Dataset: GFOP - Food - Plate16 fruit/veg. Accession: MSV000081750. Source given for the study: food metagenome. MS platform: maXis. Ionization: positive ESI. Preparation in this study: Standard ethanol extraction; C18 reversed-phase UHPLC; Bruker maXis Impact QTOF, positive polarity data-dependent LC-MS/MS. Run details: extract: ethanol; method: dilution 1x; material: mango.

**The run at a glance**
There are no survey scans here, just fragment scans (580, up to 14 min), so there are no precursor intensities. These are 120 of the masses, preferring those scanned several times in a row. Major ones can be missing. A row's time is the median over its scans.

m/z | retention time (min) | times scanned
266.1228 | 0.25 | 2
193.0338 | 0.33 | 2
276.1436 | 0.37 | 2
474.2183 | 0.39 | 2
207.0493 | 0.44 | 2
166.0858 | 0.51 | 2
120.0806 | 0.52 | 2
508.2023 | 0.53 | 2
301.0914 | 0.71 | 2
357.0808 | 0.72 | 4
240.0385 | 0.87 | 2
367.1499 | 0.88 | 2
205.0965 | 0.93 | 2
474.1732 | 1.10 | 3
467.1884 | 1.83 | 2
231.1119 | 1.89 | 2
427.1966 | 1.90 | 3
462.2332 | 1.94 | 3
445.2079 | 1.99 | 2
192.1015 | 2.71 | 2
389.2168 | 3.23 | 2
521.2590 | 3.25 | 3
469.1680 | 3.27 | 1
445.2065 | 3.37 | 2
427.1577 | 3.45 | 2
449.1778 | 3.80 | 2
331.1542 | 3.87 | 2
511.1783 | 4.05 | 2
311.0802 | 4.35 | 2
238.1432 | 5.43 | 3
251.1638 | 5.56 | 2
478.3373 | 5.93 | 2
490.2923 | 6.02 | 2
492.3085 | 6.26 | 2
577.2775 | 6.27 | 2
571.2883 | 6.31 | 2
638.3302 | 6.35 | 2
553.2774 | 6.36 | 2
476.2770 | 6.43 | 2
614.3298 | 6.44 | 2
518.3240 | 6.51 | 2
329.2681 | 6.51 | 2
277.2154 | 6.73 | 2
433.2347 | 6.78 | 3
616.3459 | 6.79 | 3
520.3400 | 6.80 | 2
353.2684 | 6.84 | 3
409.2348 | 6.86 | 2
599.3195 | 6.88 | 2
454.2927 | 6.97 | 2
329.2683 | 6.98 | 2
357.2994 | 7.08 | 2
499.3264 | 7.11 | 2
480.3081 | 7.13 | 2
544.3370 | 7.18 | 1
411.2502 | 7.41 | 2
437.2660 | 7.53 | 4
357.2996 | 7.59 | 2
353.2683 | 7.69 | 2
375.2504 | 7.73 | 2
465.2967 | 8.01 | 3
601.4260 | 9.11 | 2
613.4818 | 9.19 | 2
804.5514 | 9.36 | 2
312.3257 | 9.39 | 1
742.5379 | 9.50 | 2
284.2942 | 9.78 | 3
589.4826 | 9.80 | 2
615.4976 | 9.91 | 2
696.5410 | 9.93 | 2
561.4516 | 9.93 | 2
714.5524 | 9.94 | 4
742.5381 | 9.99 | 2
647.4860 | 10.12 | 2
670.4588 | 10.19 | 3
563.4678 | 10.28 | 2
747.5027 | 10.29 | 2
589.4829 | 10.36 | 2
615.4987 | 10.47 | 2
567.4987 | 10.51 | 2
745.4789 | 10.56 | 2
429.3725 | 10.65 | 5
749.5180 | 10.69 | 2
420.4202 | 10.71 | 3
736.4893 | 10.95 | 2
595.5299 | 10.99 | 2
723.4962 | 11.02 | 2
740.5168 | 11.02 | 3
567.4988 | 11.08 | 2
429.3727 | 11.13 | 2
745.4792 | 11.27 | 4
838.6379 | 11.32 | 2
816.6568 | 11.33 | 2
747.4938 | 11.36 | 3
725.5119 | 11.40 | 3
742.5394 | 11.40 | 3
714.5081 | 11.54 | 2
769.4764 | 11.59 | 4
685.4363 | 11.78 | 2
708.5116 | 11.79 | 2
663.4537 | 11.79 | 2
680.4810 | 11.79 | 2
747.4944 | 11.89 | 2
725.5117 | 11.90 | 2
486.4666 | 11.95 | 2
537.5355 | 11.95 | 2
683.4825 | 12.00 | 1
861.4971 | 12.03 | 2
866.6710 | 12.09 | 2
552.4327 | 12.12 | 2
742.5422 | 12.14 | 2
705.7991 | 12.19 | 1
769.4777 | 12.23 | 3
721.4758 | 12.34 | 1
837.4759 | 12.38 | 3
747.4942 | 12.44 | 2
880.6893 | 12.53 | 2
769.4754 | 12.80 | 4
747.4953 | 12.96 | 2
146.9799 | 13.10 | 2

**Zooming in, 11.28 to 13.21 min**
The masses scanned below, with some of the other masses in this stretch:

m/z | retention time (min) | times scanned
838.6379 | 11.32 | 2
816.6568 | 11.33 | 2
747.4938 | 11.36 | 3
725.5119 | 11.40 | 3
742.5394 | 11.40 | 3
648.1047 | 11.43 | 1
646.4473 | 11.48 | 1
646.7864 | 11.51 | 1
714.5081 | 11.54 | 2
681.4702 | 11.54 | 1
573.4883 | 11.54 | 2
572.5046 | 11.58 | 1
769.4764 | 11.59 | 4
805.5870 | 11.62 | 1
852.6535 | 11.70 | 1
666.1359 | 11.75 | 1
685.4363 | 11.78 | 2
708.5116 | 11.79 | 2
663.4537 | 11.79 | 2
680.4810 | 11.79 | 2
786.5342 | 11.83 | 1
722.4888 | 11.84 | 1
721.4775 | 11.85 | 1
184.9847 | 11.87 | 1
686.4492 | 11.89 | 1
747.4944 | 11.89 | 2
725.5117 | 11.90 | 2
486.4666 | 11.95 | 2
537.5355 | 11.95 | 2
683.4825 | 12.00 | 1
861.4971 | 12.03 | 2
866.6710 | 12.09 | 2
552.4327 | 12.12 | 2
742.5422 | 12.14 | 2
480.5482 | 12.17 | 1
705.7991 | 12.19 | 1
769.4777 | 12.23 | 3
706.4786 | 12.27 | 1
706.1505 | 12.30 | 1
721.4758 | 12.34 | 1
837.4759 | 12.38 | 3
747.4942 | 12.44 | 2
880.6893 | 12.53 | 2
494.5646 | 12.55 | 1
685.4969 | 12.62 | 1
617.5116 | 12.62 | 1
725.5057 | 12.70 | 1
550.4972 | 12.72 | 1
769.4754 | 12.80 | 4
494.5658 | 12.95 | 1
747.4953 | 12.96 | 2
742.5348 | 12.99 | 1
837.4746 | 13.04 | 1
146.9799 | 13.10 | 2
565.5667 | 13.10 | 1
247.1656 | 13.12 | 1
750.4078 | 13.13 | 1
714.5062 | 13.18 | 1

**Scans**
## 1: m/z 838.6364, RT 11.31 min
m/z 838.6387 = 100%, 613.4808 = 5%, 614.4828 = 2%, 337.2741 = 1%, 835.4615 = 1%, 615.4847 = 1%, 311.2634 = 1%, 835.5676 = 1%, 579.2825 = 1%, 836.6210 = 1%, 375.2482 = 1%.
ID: Composition C46H89NNaO10+; not identified further. This ion alone may not settle the call.

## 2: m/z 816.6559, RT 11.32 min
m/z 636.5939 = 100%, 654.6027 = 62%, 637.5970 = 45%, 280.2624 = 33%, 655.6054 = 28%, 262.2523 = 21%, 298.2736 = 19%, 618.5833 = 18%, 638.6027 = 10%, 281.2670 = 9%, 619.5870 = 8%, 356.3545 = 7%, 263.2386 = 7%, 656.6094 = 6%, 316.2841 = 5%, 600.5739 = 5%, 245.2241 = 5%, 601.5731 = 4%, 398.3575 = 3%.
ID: Neutral losses: C6H10O5 to 654.6027, C6H12O6 to 636.5939. Fragment formulas: 654.6027 C40H80NO5+, 636.5939 C40H78NO4+, 280.2624 C18H34NO+. Tentatively the lipid HexCer 40:1;O4 (C46H89NO10, [M+H]+). (p = 0.67)

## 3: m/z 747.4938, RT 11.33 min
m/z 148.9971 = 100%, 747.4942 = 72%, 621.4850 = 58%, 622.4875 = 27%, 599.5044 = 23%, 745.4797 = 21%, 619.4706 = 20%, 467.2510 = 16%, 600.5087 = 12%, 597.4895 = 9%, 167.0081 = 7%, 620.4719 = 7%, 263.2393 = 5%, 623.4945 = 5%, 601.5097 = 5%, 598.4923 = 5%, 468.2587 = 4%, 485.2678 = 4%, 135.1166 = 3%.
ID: Fragments: 599.5044 C39H67O4+, 467.2510 C23H41NaO6P+, 148.9971 C2H7NaO4P+. Ion C41H73NaO8P+, likely [M+Na]+ of C41H73O8P; structure open. (p = 0.97) Likely class: Glycerophospholipids.

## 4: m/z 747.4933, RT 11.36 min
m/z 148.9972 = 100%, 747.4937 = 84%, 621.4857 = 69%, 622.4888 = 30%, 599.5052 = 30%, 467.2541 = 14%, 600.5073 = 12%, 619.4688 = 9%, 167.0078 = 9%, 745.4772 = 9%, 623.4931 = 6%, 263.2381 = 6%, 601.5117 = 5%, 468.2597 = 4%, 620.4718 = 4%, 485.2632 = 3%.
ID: Ion C41H73NaO8P+, likely [M+Na]+ of C41H73O8P; structure open. (p = 0.99) Likely class: Glycerophospholipids.

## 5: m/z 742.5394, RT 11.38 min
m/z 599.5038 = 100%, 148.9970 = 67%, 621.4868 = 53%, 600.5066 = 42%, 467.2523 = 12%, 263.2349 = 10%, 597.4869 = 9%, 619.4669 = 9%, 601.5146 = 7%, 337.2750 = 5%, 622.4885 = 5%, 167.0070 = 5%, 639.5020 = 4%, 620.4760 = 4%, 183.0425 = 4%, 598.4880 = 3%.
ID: Elutes with scan 3, and the two masses fit one molecule, C41H73O8P, as [M+Na]+ there and [M+NH4]+ here. The ion is then C41H77NO8P+.

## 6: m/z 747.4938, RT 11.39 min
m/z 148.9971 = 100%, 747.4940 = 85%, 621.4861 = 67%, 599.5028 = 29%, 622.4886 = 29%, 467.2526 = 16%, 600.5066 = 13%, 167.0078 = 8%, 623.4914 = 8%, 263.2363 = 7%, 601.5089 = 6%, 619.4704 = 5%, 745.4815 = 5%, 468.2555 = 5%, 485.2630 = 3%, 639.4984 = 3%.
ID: Ion C41H73NaO8P+, likely [M+Na]+ of C41H73O8P; structure open. (p = 0.99) Likely class: Glycerophospholipids.

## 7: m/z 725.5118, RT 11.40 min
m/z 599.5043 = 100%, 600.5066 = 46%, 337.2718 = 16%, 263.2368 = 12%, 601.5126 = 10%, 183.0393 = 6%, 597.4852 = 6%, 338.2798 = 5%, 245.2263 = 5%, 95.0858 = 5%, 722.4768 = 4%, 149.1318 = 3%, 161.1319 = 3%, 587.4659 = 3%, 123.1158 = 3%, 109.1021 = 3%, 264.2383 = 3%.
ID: Elutes with scan 3, and the two masses fit one molecule, C41H73O8P, as [M+Na]+ there and [M+H]+ here. The ion is then C41H74O8P+.

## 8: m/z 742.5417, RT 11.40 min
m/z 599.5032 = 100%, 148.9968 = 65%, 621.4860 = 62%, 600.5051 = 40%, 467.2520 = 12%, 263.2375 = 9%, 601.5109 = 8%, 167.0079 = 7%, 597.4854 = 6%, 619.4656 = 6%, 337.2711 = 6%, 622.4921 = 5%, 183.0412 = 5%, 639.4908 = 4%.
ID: Comes out with scan 3, and the two masses fit one molecule, C41H73O8P, as [M+Na]+ there and [M+NH4]+ here. That would make the ion C41H77NO8P+.

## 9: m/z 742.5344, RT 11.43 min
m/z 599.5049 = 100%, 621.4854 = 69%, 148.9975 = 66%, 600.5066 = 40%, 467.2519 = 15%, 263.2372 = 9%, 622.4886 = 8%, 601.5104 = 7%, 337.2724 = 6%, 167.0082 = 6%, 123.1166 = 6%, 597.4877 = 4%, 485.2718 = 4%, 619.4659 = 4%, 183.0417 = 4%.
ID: Appears at about the same time as scan 3, and the two masses fit one molecule, C41H73O8P, as [M+Na]+ there and [M+NH4]+ here. That would make the ion C41H77NO8P+.

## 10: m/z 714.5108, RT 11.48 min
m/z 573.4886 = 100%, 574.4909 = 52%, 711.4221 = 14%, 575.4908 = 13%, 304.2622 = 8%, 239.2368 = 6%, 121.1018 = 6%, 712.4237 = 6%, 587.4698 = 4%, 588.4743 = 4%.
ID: Fragments: 573.4886 C37H65O4+, 304.2622 C20H34NO+. Composition C39H73NO8P+; not identified further. (p = 1.00) Likely class: Glycerophospholipids.

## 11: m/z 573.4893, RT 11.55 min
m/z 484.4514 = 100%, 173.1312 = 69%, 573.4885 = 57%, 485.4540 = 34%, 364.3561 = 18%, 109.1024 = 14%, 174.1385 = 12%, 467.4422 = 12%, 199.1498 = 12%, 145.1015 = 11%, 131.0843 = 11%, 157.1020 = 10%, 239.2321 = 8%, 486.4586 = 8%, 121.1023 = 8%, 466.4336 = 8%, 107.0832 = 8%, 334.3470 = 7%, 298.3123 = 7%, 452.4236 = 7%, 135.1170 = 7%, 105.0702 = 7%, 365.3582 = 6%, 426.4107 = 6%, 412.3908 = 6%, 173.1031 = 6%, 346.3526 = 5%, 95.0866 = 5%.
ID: By mass alone: 145.1015 C11H13+, 135.1170 C10H15+, 105.0702 C8H9+. No confident formula. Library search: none.

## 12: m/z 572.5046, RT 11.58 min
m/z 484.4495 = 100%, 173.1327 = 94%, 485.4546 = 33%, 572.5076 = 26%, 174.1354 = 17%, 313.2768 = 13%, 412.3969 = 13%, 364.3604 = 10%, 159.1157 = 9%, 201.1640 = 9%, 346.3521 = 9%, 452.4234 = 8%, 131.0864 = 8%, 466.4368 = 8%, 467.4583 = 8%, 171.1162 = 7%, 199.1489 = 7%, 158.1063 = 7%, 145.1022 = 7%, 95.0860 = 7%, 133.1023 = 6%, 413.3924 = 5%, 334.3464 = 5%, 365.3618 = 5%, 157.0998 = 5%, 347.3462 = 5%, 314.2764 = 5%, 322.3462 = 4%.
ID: By mass alone: 173.1327 C13H17+, 171.1162 C13H15+, 95.0860 C7H11+. No confident formula. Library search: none.

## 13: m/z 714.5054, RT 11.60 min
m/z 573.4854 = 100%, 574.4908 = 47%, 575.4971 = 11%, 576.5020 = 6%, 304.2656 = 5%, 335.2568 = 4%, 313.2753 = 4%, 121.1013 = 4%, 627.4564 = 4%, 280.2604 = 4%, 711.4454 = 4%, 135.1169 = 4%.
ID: Fragments: 573.4854 C37H65O4+, 335.2568 C21H35O3+, 121.1013 C9H13+. [M+H]+ of PE 34:3, C39H72NO8P (rule-based lipid annotation).

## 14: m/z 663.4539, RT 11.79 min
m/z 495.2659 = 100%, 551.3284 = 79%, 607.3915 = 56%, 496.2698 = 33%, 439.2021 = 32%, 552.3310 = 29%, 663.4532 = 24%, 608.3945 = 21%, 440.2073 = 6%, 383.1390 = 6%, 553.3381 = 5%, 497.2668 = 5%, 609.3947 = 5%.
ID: Fragments: 607.3915 C38H56O4P+, 551.3284 C34H48O4P+, 495.2659 C30H40O4P+. [M+H]+ of Tris(2,4-di-tert-butylphenyl)phosphate (C42H63O4P); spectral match. CC(C)(C)c1ccc(OP(=O)(Oc2ccc(C(C)(C)C)cc2C(C)(C)C)Oc2ccc(C(C)(C)C)cc2C(C)(C)C)c(C(C)(C)C)c1. (Organic phosphoric acids and derivatives)

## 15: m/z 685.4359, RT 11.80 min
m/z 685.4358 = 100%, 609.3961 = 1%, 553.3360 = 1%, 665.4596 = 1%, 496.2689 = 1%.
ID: Comes out with scan 14, and together they fit one molecule, C42H63O4P, as [M+H]+ there and [M+Na]+ here. The ion is then C42H63NaO4P+.

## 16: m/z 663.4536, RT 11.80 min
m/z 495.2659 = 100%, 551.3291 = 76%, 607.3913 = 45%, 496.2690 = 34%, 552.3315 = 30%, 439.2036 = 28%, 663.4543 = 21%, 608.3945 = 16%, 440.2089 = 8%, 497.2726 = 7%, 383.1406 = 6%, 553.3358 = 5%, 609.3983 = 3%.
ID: [M+H]+, C42H63O4P, CC(C)(C)c1ccc(OP(=O)(Oc2ccc(C(C)(C)C)cc2C(C)(C)C)Oc2ccc(C(C)(C)C)cc2C(C)(C)C)c(C(C)(C)C)c1, Tris(2,4-di-tert-butylphenyl)phosphate [level 2] Stereochemistry is not determined. Compound class: Organic phosphoric acids and derivatives.

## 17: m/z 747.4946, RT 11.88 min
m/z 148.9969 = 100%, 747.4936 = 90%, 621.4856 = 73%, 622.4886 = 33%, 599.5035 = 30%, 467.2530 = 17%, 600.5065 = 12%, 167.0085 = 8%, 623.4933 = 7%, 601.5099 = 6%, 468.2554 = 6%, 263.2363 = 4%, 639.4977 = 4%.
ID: Ion C41H73NaO8P+, likely [M+Na]+ of C41H73O8P; structure open. (p = 0.99) Likely class: Glycerophospholipids.

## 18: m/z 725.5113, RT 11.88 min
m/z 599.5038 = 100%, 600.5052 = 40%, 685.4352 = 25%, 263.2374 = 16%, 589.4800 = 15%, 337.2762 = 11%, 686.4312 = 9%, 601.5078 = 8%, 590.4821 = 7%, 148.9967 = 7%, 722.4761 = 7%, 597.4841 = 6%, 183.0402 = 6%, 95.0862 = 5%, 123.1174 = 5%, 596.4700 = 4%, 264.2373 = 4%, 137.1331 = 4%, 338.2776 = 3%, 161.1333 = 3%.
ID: Comes out with scan 17, and together they fit one molecule, C41H73O8P, as [M+Na]+ there and [M+H]+ here. Assigned ions: 599.5038 C39H67O4+, 589.4800 C37H65O5+, 263.2374 C18H31O+. [M+H]+ of C41H73O8P; a weak lead is CCCCCC=CCC=CCCCCCCCC(=O)OCC(COP(=O)(O)OCC)OC(=O)CCCCCCCC=CCC=CCCCCC or something close to it. (p = 0.61) Likely class: Glycerophospholipids.

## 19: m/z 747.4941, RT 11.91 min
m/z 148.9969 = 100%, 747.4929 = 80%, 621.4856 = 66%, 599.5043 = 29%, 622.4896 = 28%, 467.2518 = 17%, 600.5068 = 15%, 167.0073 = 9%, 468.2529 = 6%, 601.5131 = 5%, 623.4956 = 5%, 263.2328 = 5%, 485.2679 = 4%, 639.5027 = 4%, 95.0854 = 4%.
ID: Comes out with scan 18, and together they fit one molecule, C41H73O8P, as [M+H]+ there and [M+Na]+ here. The ion is then C41H73NaO8P+.

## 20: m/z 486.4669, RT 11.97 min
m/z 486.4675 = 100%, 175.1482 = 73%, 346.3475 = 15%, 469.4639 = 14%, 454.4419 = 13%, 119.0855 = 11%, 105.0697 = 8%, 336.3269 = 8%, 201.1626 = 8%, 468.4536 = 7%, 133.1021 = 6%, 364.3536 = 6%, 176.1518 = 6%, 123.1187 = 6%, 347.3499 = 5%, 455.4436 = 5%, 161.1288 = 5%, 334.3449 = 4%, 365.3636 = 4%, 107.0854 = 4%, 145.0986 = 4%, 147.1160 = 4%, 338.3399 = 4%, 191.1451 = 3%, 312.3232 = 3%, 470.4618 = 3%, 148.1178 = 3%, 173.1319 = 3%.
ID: Best ion formula, uncertain: C33H60NO+. (p = 0.67)

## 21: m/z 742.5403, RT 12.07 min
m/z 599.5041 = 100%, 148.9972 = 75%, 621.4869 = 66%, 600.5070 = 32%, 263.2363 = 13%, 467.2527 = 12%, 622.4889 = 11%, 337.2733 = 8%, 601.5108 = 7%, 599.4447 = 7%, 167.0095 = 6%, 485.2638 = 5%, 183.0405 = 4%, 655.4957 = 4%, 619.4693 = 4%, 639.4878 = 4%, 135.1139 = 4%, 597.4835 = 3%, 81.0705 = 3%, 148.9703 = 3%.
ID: Composition C41H77NO8P+; not identified further. (p = 0.91)

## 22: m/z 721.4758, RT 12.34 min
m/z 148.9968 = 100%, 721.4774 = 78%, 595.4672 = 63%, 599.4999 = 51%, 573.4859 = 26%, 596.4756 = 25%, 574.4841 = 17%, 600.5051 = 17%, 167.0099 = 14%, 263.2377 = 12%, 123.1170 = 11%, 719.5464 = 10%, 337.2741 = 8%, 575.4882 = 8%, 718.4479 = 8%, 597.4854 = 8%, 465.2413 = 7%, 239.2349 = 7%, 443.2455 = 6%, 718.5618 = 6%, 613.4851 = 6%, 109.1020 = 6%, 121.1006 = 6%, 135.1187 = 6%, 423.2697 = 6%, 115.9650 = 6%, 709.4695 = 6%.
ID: Ion C39H71NaO8P+, likely [M+Na]+ of C39H71O8P; structure open. (p = 0.95) Likely class: Glycerophospholipids.

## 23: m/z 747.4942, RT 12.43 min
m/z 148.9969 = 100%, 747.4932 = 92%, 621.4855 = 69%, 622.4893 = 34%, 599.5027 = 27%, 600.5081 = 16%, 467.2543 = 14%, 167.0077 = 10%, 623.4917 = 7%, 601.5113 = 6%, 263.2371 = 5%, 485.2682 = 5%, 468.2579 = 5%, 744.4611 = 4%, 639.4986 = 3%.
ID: Ion C41H73NaO8P+, likely [M+Na]+ of C41H73O8P; structure open. (p = 0.99) Likely class: Glycerophospholipids.

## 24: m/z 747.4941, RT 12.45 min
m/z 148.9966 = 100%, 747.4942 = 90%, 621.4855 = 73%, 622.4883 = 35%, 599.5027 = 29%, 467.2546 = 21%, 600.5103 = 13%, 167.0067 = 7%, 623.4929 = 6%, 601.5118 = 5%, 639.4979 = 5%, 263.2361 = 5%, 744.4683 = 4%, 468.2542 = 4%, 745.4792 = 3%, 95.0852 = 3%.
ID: Ion C41H73NaO8P+, likely [M+Na]+ of C41H73O8P; structure open. (p = 0.99) Likely class: Glycerophospholipids.

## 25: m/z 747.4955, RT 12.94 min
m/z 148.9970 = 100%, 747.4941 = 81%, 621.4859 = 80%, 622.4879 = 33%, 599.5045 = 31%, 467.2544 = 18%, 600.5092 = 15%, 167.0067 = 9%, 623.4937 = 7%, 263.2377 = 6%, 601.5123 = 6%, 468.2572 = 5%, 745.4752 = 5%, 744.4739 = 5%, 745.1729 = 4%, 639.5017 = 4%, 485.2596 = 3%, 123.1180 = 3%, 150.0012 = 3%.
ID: Ion C41H73NaO8P+, likely [M+Na]+ of C41H73O8P; structure open. (p = 0.99) Likely class: Glycerophospholipids.

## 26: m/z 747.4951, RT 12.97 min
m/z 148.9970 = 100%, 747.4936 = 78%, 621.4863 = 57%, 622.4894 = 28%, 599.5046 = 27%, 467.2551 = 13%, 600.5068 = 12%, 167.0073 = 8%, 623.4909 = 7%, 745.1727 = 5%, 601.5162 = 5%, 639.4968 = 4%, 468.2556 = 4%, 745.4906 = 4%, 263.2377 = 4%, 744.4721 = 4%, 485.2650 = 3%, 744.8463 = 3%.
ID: Ion C41H73NaO8P+, likely [M+Na]+ of C41H73O8P; structure open. (p = 0.99) Likely class: Glycerophospholipids.

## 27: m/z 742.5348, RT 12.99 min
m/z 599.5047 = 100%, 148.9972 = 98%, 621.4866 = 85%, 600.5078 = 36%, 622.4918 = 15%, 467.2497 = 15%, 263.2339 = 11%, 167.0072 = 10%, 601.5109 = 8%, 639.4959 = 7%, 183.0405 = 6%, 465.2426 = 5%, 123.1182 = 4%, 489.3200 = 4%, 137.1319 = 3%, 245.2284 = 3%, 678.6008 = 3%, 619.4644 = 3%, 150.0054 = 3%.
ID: Composition C41H77NO8P+; not identified further. (p = 0.91)

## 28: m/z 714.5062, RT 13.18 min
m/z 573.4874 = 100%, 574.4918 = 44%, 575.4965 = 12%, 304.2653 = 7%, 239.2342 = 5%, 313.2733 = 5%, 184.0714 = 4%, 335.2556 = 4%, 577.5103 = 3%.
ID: Fragments: 573.4874 C37H65O4+, 313.2733 C19H37O3+. Fragments are those of a phosphatidylethanolamine. Mass fits PE 34:3, C39H72NO8P, as [M+H]+. Sum composition; the individual chains are not resolved.

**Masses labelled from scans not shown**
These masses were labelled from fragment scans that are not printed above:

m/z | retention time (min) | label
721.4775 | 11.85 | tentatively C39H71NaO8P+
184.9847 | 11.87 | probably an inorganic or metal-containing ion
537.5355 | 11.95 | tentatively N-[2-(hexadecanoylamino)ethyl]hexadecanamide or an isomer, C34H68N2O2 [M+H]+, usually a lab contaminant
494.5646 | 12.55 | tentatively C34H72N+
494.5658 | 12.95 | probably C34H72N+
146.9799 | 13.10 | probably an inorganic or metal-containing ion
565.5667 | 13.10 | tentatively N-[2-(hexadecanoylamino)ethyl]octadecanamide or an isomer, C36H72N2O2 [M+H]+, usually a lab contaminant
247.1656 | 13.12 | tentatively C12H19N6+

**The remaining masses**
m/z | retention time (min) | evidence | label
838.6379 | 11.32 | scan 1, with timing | probably [M+Na]+ of the molecule that gives 816.6568 (tentatively HexCer 40:1;O4)
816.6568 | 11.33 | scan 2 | tentatively HexCer 40:1;O4, C46H89NO10 [M+H]+
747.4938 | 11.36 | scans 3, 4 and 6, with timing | probably [M+Na]+ of the molecule that gives 725.5119 (C41H73O8P)
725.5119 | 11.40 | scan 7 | probably C41H73O8P [M+H]+
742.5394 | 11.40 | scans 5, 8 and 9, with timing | probably [M+NH4]+ of the molecule that gives 725.5119 (C41H73O8P)
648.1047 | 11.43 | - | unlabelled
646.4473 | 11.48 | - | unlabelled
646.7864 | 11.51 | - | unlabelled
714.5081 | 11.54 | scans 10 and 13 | PE 34:3, C39H72NO8P [M+H]+
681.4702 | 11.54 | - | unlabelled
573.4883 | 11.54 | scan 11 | unlabelled
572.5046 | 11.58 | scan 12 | unlabelled
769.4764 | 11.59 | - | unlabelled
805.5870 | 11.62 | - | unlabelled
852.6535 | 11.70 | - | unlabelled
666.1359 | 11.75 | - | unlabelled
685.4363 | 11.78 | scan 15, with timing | probably [M+Na]+ of the molecule that gives 663.4537 (putatively Tris(2,4-di-tert-butylphenyl)phosphate), usually a lab contaminant
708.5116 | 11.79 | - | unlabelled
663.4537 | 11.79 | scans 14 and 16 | putatively Tris(2,4-di-tert-butylphenyl)phosphate, C42H63O4P [M+H]+, usually a lab contaminant
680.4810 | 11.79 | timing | probably [M+NH4]+ of the molecule that gives 663.4537 (putatively Tris(2,4-di-tert-butylphenyl)phosphate), usually a lab contaminant
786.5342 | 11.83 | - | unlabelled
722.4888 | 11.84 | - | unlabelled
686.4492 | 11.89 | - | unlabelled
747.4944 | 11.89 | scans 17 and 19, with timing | probably [M+Na]+ of the molecule that gives 725.5117 (C41H73O8P)
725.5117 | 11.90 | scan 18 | tentatively CCCCCC=CCC=CCCCCCCCC(=O)OCC(COP(=O)(O)OCC)OC(=O)CCCCCCCC=CCC=CCCCCC or an isomer, C41H73O8P [M+H]+
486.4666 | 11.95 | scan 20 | tentatively C33H60NO+
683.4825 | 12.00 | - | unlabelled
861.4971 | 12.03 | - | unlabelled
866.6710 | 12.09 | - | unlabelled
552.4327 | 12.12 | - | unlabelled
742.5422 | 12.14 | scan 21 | C41H77NO8P+
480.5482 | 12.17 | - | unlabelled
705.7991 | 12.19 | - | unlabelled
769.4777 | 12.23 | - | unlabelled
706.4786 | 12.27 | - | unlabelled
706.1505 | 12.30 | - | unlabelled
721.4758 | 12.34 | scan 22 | probably C39H71O8P [M+Na]+
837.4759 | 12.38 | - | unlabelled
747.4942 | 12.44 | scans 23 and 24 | probably C41H73O8P [M+Na]+
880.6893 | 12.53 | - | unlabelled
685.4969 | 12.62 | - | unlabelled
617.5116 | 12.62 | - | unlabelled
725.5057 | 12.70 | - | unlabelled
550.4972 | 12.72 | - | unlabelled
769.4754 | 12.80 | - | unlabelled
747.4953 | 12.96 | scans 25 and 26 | probably C41H73O8P [M+Na]+
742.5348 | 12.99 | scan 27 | C41H77NO8P+
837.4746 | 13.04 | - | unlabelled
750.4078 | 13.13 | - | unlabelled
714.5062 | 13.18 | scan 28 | PE 34:3, C39H72NO8P [M+H]+

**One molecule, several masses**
- At 11.33 min, 2 masses probably come from one molecule, tentatively HexCer 40:1;O4 (C46H89NO10): 816.6568 [M+H]+ and 838.6379 [M+Na]+.
- At 11.40 min, 3 masses probably come from one molecule, C41H73O8P: 725.5119 [M+H]+, 747.4938 [M+Na]+ and 742.5394 [M+NH4]+.
- At 11.79 min, 3 masses probably come from one molecule, putatively Tris(2,4-di-tert-butylphenyl)phosphate (C42H63O4P), usually a lab contaminant: 663.4537 [M+H]+, 685.4363 [M+Na]+ and 680.4810 [M+NH4]+.
- At 11.90 min, 2 masses probably come from one molecule, tentatively CCCCCC=CCC=CCCCCCCCC(=O)OCC(COP(=O)(O)OCC)OC(=O)CCCCCCCC=CCC=CCCCCC or an isomer (C41H73O8P): 725.5117 [M+H]+ and 747.4944 [M+Na]+.